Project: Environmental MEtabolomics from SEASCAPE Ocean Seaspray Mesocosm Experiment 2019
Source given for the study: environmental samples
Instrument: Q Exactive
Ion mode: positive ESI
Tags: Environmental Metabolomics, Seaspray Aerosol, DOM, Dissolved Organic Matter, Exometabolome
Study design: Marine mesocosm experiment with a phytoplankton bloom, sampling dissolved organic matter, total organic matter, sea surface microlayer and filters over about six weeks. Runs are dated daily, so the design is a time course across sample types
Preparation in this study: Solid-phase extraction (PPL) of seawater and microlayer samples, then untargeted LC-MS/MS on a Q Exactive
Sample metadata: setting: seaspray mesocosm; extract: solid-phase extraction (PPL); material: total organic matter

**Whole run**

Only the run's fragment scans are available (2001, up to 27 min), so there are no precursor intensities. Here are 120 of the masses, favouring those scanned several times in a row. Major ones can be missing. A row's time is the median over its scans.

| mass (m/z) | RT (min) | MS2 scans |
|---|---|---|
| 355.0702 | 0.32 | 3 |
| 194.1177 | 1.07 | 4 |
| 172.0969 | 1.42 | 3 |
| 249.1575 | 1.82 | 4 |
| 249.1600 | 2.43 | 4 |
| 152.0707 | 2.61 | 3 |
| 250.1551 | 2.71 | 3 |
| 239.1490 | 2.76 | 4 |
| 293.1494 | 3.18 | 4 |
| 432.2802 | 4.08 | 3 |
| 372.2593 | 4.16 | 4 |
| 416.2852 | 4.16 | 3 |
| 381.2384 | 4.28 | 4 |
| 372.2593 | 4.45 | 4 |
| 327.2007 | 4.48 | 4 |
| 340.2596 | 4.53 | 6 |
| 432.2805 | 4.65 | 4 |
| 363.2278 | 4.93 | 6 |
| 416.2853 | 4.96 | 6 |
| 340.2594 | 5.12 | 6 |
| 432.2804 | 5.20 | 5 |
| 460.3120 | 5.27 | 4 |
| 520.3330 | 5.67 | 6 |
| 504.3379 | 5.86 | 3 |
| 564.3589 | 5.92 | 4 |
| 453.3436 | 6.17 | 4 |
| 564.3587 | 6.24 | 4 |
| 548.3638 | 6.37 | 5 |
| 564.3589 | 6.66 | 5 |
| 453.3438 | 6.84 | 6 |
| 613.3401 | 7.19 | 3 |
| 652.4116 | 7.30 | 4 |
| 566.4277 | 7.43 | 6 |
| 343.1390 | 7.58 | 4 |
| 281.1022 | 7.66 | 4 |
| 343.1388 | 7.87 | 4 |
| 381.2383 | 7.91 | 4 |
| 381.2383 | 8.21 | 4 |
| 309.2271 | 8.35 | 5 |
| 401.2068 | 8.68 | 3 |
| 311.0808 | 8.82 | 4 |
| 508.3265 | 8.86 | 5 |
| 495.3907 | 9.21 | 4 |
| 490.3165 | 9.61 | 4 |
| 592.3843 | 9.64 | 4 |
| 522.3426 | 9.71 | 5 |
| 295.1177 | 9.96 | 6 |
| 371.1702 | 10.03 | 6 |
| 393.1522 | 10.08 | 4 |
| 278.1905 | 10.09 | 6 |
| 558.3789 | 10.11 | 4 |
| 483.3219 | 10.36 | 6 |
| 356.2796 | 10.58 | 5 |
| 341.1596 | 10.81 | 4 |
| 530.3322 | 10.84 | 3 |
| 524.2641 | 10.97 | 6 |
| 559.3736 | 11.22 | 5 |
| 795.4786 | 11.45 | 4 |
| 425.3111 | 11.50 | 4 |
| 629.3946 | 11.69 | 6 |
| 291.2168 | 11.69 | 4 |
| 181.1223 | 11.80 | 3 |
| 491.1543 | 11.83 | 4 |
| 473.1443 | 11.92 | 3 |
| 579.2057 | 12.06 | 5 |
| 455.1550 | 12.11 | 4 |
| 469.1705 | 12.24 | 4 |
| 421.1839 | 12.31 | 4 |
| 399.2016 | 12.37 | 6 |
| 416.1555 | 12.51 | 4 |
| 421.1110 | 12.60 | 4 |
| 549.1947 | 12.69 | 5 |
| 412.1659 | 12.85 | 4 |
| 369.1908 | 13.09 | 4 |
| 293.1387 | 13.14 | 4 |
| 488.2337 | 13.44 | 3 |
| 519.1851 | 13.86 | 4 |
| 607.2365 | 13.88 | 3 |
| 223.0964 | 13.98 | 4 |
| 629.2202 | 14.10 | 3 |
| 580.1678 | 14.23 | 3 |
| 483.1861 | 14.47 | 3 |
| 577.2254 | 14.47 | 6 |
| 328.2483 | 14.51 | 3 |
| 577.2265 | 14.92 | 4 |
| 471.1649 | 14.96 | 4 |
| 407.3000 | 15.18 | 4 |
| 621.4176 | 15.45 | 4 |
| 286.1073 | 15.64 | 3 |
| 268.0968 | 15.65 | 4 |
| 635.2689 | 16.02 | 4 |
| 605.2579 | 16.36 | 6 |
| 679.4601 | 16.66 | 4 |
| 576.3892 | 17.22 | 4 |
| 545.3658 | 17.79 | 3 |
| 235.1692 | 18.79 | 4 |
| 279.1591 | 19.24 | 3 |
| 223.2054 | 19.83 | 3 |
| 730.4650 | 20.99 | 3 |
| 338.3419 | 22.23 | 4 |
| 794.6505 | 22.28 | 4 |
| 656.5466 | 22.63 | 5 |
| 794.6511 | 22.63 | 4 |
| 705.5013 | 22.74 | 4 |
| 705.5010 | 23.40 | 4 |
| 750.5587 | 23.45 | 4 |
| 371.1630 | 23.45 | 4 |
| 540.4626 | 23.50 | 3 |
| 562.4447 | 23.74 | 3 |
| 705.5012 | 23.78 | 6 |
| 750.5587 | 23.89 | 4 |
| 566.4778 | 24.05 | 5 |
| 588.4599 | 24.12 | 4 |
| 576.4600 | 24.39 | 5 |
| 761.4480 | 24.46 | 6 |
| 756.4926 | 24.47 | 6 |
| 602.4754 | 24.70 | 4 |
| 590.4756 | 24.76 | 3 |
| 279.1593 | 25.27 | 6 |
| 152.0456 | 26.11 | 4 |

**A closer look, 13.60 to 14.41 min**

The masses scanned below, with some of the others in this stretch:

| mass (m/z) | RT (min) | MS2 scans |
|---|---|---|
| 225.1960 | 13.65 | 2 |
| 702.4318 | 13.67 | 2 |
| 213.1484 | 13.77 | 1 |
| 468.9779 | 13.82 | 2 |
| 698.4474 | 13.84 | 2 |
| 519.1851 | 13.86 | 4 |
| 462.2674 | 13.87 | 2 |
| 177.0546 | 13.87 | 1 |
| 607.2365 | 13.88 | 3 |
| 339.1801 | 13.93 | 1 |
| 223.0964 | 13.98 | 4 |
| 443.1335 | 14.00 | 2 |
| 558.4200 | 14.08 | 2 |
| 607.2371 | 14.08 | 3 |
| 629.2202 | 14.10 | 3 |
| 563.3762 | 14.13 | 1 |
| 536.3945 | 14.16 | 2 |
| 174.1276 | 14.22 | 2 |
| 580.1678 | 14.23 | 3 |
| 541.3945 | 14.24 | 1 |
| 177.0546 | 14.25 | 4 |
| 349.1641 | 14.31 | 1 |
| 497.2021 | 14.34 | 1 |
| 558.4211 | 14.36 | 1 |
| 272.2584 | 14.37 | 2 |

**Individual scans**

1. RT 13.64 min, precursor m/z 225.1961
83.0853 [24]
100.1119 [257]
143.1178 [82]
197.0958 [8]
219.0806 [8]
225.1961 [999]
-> [M+H]+ of C13H24N2O: Dicyclohexylurea, O=C(NC1CCCCC1)NC1CCCCC1. Estimated probability 0.97. Class: Organic carbonic acids and derivatives.
Peak assignments:
83.0853 C6H11+ (piece *C1CCCCC1)
100.1119 C6H14N+ (piece *NC1CCCCC1)
143.1178 C7H15N2O+ (piece *NC(=O)NC1CCCCC1)
225.1961 precursor
Chance of each structure for C13H24N2O [M+H]+:
Dicyclohexylurea, O=C(NC1CCCCC1)NC1CCCCC1, p=97%
none of these, p=3%

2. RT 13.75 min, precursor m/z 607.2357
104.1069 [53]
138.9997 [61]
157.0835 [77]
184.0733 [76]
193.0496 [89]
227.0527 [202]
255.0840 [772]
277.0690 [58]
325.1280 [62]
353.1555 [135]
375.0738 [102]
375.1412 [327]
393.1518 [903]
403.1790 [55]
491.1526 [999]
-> Likely formula C28H40O13 ([M+Na]+, ion C28H40NaO13+). Estimated probability 0.98.
Peak assignments:
138.9997 C4H4NaO4+
157.0835 C6H14NaO3+
193.0496 C10H9O4+
227.0527 C8H12NaO6+
255.0840 C10H16NaO6+
277.0690 C12H14NaO6+
325.1280 C16H21O7+
375.1412 C18H24NaO7+
393.1518 C18H26NaO8+
491.1526 C22H28NaO11+ (loss of C6H12O2)

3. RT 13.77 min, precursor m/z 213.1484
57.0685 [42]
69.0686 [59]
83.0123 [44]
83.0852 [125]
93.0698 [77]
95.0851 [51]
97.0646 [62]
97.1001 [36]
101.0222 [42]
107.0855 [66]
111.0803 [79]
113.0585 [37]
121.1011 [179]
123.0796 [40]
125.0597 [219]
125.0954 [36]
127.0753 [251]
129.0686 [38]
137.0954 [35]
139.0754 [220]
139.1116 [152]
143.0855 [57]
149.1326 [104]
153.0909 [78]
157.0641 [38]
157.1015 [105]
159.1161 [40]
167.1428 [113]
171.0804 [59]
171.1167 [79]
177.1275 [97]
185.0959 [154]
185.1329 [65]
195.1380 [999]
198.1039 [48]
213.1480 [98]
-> Composition C12H21O3+; not identified further. Estimated probability 1.00.
Peak assignments:
83.0123 C4H3O2+ (loss of C8H18O)
83.0852 C6H11+ (loss of C6H10O3)
93.0698 C7H9+ (loss of C5H12O3)
95.0851 C7H11+ (loss of C5H10O3)
97.0646 C6H9O+ (loss of C6H12O2)
107.0855 C8H11+ (loss of C4H10O3)
111.0803 C7H11O+ (loss of C5H10O2)
121.1011 C9H13+ (loss of C3H8O3)
123.0796 C8H11O+ (loss of C4H10O2)
125.0597 C7H9O2+ (loss of C5H12O)
127.0753 C7H11O2+ (loss of C5H10O)
139.0754 C8H11O2+ (loss of C4H10O)
139.1116 C9H15O+ (loss of C3H6O2)
143.0855 C11H11+
149.1326 C11H17+ (loss of CH2O2 + H2O)
153.0909 C9H13O2+ (loss of C3H8O)
167.1428 C11H19O+ (loss of CH2O2)
177.1275 C12H17O+ (loss of 2 H2O)
195.1380 C12H19O2+ (loss of H2O)
213.1480 precursor

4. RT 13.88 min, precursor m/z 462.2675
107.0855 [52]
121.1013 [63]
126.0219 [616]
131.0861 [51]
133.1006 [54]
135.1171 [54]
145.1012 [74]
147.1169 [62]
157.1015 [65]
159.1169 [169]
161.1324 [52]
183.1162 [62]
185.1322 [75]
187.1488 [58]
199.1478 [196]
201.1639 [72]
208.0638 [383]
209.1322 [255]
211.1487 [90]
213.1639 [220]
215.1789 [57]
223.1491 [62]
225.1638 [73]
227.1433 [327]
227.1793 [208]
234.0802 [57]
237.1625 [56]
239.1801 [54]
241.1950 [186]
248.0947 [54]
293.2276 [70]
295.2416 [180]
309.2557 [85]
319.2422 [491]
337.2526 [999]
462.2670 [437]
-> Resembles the [M+H-2H2O]+ spectrum of Taurodeoxycholic acid (CC(CCC(=O)NCCS(=O)(=O)O)C1CCC2C3CCC4CC(O)CCC4(C)C3CC(O)C12C, m/z 464.2829); the precursor differs by -H2. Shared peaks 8, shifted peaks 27. That gives C26H40NO4S+. The formula is firmer than the structure.
Peak assignments:
107.0855 C8H11+
121.1013 C9H13+
126.0219 C2H8NO3S+
131.0861 C10H11+
133.1006 C10H13+
135.1171 C10H15+
145.1012 C11H13+
147.1169 C11H15+
157.1015 C12H13+
159.1169 C12H15+
161.1324 C12H17+
183.1162 C14H15+
185.1322 C14H17+
187.1488 C14H19+
199.1478 C15H19+
201.1639 C15H21+
208.0638 C7H14NO4S+
209.1322 C16H17+
211.1487 C16H19+
213.1639 C16H21+
215.1789 C16H23+
225.1638 C17H21+
227.1433 C16H19O+
227.1793 C17H23+
234.0802 C9H16NO4S+
239.1801 C18H23+
241.1950 C18H25+
248.0947 C10H18NO4S+
319.2422 C24H31+
337.2526 C24H33O+ (loss of C2H7NO3S)
462.2670 precursor

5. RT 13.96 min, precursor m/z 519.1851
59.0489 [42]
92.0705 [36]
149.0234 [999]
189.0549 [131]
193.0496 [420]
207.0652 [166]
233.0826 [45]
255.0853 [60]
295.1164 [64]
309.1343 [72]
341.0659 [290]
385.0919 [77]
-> Best ion formula, uncertain: C26H31O11+. Estimated probability 0.57.
Peak assignments:
59.0489 C3H7O+
149.0234 C8H5O3+
189.0549 C11H9O3+
193.0496 C10H9O4+
207.0652 C11H11O4+
255.0853 C12H15O6+
341.0659 C18H13O7+ (loss of C8H18O4)
385.0919 C20H17O8+ (loss of C6H14O3)

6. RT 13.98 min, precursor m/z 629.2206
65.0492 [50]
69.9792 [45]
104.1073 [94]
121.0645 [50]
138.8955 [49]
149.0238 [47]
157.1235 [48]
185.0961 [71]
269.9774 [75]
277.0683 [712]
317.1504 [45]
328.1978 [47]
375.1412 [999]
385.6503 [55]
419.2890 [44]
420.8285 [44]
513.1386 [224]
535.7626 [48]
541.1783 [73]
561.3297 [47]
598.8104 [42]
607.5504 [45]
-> Likely formula C30H38O13 ([M+Na]+, ion C30H38NaO13+). Estimated probability 0.93.
Peak assignments:
121.0645 C8H9O+
149.0238 C8H5O3+
185.0961 C13H13O+
277.0683 C12H14NaO6+
317.1504 C20H22NaO2+
375.1412 C18H24NaO7+

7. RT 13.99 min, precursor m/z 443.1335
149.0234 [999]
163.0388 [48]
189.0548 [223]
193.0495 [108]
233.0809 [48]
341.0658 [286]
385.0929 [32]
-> Best ion formula, uncertain: C23H23O9+. Estimated probability 0.90.
Peak assignments:
149.0234 C8H5O3+
163.0388 C9H7O3+
189.0548 C11H9O3+
193.0495 C10H9O4+
233.0809 C13H13O4+
341.0658 C18H13O7+ (loss of C5H10O2)

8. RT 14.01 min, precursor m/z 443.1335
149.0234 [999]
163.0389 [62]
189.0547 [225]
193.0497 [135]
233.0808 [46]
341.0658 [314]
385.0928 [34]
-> Best ion formula, uncertain: C23H23O9+. Estimated probability 0.90.
Peak assignments:
149.0234 C8H5O3+
163.0389 C9H7O3+
189.0547 C11H9O3+
193.0497 C10H9O4+
233.0808 C13H13O4+
341.0658 C18H13O7+ (loss of C5H10O2)

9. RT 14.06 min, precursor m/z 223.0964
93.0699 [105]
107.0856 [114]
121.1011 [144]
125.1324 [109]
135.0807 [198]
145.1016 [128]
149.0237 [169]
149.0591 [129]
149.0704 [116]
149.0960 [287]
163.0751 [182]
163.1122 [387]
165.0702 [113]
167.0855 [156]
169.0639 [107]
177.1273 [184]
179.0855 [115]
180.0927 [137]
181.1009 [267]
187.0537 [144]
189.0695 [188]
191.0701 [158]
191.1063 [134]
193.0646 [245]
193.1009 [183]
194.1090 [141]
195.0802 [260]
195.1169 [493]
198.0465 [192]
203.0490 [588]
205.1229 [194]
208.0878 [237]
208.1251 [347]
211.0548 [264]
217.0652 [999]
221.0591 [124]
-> Composition C12H15O4+; not identified further. This scan alone may not settle the call.

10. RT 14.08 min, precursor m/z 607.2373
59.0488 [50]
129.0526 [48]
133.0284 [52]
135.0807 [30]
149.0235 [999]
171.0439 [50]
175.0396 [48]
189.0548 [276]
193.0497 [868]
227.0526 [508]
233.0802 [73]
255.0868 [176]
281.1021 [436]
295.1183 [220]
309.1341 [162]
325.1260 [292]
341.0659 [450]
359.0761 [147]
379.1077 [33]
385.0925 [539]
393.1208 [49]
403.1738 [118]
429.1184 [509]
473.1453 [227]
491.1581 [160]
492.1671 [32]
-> Elutes with scan 6, and together they fit one molecule, C30H38O13, as [M+Na]+ there and [M+H]+ here. Without that clue: Best ion formula, uncertain: C28H40NaO13+. This scan alone may not settle the call. Estimated probability 0.70.
Peak assignments:
59.0488 C3H7O+
129.0526 C4H10NaO3+
133.0284 C8H5O2+
149.0235 C8H5O3+
171.0439 C11H7O2+
175.0396 C10H7O3+
189.0548 C11H9O3+
193.0497 C10H9O4+
227.0526 C8H12NaO6+
233.0802 C13H13O4+
255.0868 C12H15O6+
281.1021 C14H17O6+
295.1183 C15H19O6+
309.1341 C16H21O6+
325.1260 C14H22NaO7+

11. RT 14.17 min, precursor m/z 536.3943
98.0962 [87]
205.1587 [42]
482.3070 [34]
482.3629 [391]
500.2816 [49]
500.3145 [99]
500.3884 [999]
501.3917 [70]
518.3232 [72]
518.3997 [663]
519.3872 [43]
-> Composition C31H54NO6+; not identified further. This scan alone may not settle the call. Some main peaks are unassigned, so the spectrum may be mixed.

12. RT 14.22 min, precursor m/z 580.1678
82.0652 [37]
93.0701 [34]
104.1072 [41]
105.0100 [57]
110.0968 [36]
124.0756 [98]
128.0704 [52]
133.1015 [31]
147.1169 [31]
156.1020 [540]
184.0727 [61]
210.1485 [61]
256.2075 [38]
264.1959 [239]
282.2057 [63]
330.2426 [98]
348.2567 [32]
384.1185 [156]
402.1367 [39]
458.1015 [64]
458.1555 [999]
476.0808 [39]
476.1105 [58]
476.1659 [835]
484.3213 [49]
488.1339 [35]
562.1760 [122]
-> Small ions: 156.1020 C8H14NO2+, 128.0704 C6H10NO2+, 124.0756 C7H10NO+.

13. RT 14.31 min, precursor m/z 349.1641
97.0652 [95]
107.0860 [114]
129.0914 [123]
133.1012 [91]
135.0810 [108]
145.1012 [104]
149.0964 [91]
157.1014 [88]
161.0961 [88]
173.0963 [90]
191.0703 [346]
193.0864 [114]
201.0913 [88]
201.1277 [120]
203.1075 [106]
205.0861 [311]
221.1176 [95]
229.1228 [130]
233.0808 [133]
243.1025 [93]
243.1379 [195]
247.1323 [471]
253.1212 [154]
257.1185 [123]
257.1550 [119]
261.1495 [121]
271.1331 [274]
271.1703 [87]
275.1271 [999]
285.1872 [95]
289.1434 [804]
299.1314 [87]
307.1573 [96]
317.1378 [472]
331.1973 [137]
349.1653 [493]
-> Best ion formula, uncertain: C19H25O6+. Estimated probability 0.89.
Peak assignments:
97.0652 C6H9O+
107.0860 C8H11+
129.0914 C7H13O2+
133.1012 C10H13+
135.0810 C9H11O+
145.1012 C11H13+
149.0964 C10H13O+
157.1014 C12H13+ (loss of C7H12O6)
161.0961 C11H13O+ (loss of C8H12O5)
173.0963 C12H13O+ (loss of C7H12O5)
191.0703 C11H11O3+ (loss of C8H14O3)
193.0864 C11H13O3+ (loss of C8H12O3)
201.0913 C13H13O2+ (loss of C6H12O4)
201.1277 C14H17O+ (loss of C5H8O5)
203.1075 C13H15O2+ (loss of C6H10O4)
205.0861 C12H13O3+ (loss of C7H12O3)
221.1176 C13H17O3+ (loss of C6H8O3)
229.1228 C15H17O2+ (loss of C4H8O4)
233.0808 C13H13O4+ (loss of C6H12O2)
243.1025 C15H15O3+ (loss of C4H10O3)
243.1379 C16H19O2+ (loss of C3H6O4)
247.1323 C15H19O3+ (loss of C4H6O3)
271.1331 C17H19O3+ (loss of C2H6O3)
275.1271 C16H19O4+ (loss of C3H6O2)
289.1434 C17H21O4+ (loss of C2H4O2)
317.1378 C18H21O5+ (loss of CH4O)
349.1653 precursor

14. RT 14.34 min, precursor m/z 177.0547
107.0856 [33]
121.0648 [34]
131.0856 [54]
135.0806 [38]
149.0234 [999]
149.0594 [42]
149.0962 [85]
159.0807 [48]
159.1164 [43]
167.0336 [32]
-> Likely Monoethyl phthalate, CCOC(=O)c1ccccc1C(=O)O or a close isomer (C10H10O4, [M+H-H2O]+). Estimated probability 0.75.
Peak assignments:
149.0234 C8H5O3+ (loss of C2H4)
149.0594 C9H9O2+ (loss of CO)
Chance of each structure for C10H10O4 [M+H-H2O]+:
Monoethyl phthalate, CCOC(=O)c1ccccc1C(=O)O, p=32%
none of these, p=68%

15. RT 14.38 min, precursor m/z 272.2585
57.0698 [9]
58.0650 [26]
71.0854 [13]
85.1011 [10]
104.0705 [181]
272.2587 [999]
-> Likely 2-(Dodecyldimethylammonio)acetate, CCCCCCCCCCCC[N+](C)(C)CC(=O)[O-] or a close isomer (C16H33NO2, [M+H]+). Estimated probability 0.82.
Peak assignments:
57.0698 C4H9+
58.0650 C3H8N+
71.0854 C5H11+
85.1011 C6H13+ (loss of C10H21NO2)
104.0705 C4H10NO2+ (loss of C12H24)
272.2587 precursor

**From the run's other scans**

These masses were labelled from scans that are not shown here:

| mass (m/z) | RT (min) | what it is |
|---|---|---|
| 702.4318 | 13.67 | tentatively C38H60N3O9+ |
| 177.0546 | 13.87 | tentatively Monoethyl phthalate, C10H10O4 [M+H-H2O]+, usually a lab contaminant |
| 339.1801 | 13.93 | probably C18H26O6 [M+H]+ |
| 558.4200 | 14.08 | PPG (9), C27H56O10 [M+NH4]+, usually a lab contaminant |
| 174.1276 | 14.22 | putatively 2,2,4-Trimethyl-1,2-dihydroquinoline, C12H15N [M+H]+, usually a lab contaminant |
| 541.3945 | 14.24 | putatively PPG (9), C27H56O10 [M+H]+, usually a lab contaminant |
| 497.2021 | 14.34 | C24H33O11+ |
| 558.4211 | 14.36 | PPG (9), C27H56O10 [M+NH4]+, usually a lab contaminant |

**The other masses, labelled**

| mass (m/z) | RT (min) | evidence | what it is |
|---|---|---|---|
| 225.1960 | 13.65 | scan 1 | Dicyclohexylurea, C13H24N2O [M+H]+, usually a lab contaminant |
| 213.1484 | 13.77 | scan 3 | C12H21O3+ |
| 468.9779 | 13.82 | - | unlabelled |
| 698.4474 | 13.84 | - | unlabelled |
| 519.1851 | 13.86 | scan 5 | tentatively C26H31O11+ |
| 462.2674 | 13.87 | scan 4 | C26H40NO4S+ |
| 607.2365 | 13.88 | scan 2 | probably C28H40O13 [M+Na]+ |
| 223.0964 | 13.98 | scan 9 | probably C12H15O4+ |
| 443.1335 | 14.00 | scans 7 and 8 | tentatively C23H23O9+ |
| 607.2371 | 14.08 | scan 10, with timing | tentatively C28H40NaO13+, though it may just be [M+H]+ of the molecule that gives 629.2202 (C30H38O13) |
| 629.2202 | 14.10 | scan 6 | probably C30H38O13 [M+Na]+ |
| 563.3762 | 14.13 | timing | probably [M+Na]+ of the molecule that gives 558.4200 (PPG (9)), usually a lab contaminant |
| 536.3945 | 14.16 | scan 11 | probably C31H54NO6+ (the spectrum may be mixed) |
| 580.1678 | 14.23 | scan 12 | unlabelled |
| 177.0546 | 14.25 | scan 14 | likely Monoethyl phthalate or an isomer, C10H10O4 [M+H-H2O]+, usually a lab contaminant |
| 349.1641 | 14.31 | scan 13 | tentatively C19H25O6+ |
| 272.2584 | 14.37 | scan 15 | likely 2-(Dodecyldimethylammonio)acetate or an isomer, C16H33NO2 [M+H]+, usually a lab contaminant |

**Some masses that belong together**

- At 14.08 min, 2 masses probably come from one molecule, PPG (9) (C27H56O10), usually a lab contaminant: 558.4200 [M+NH4]+ and 563.3762 [M+Na]+.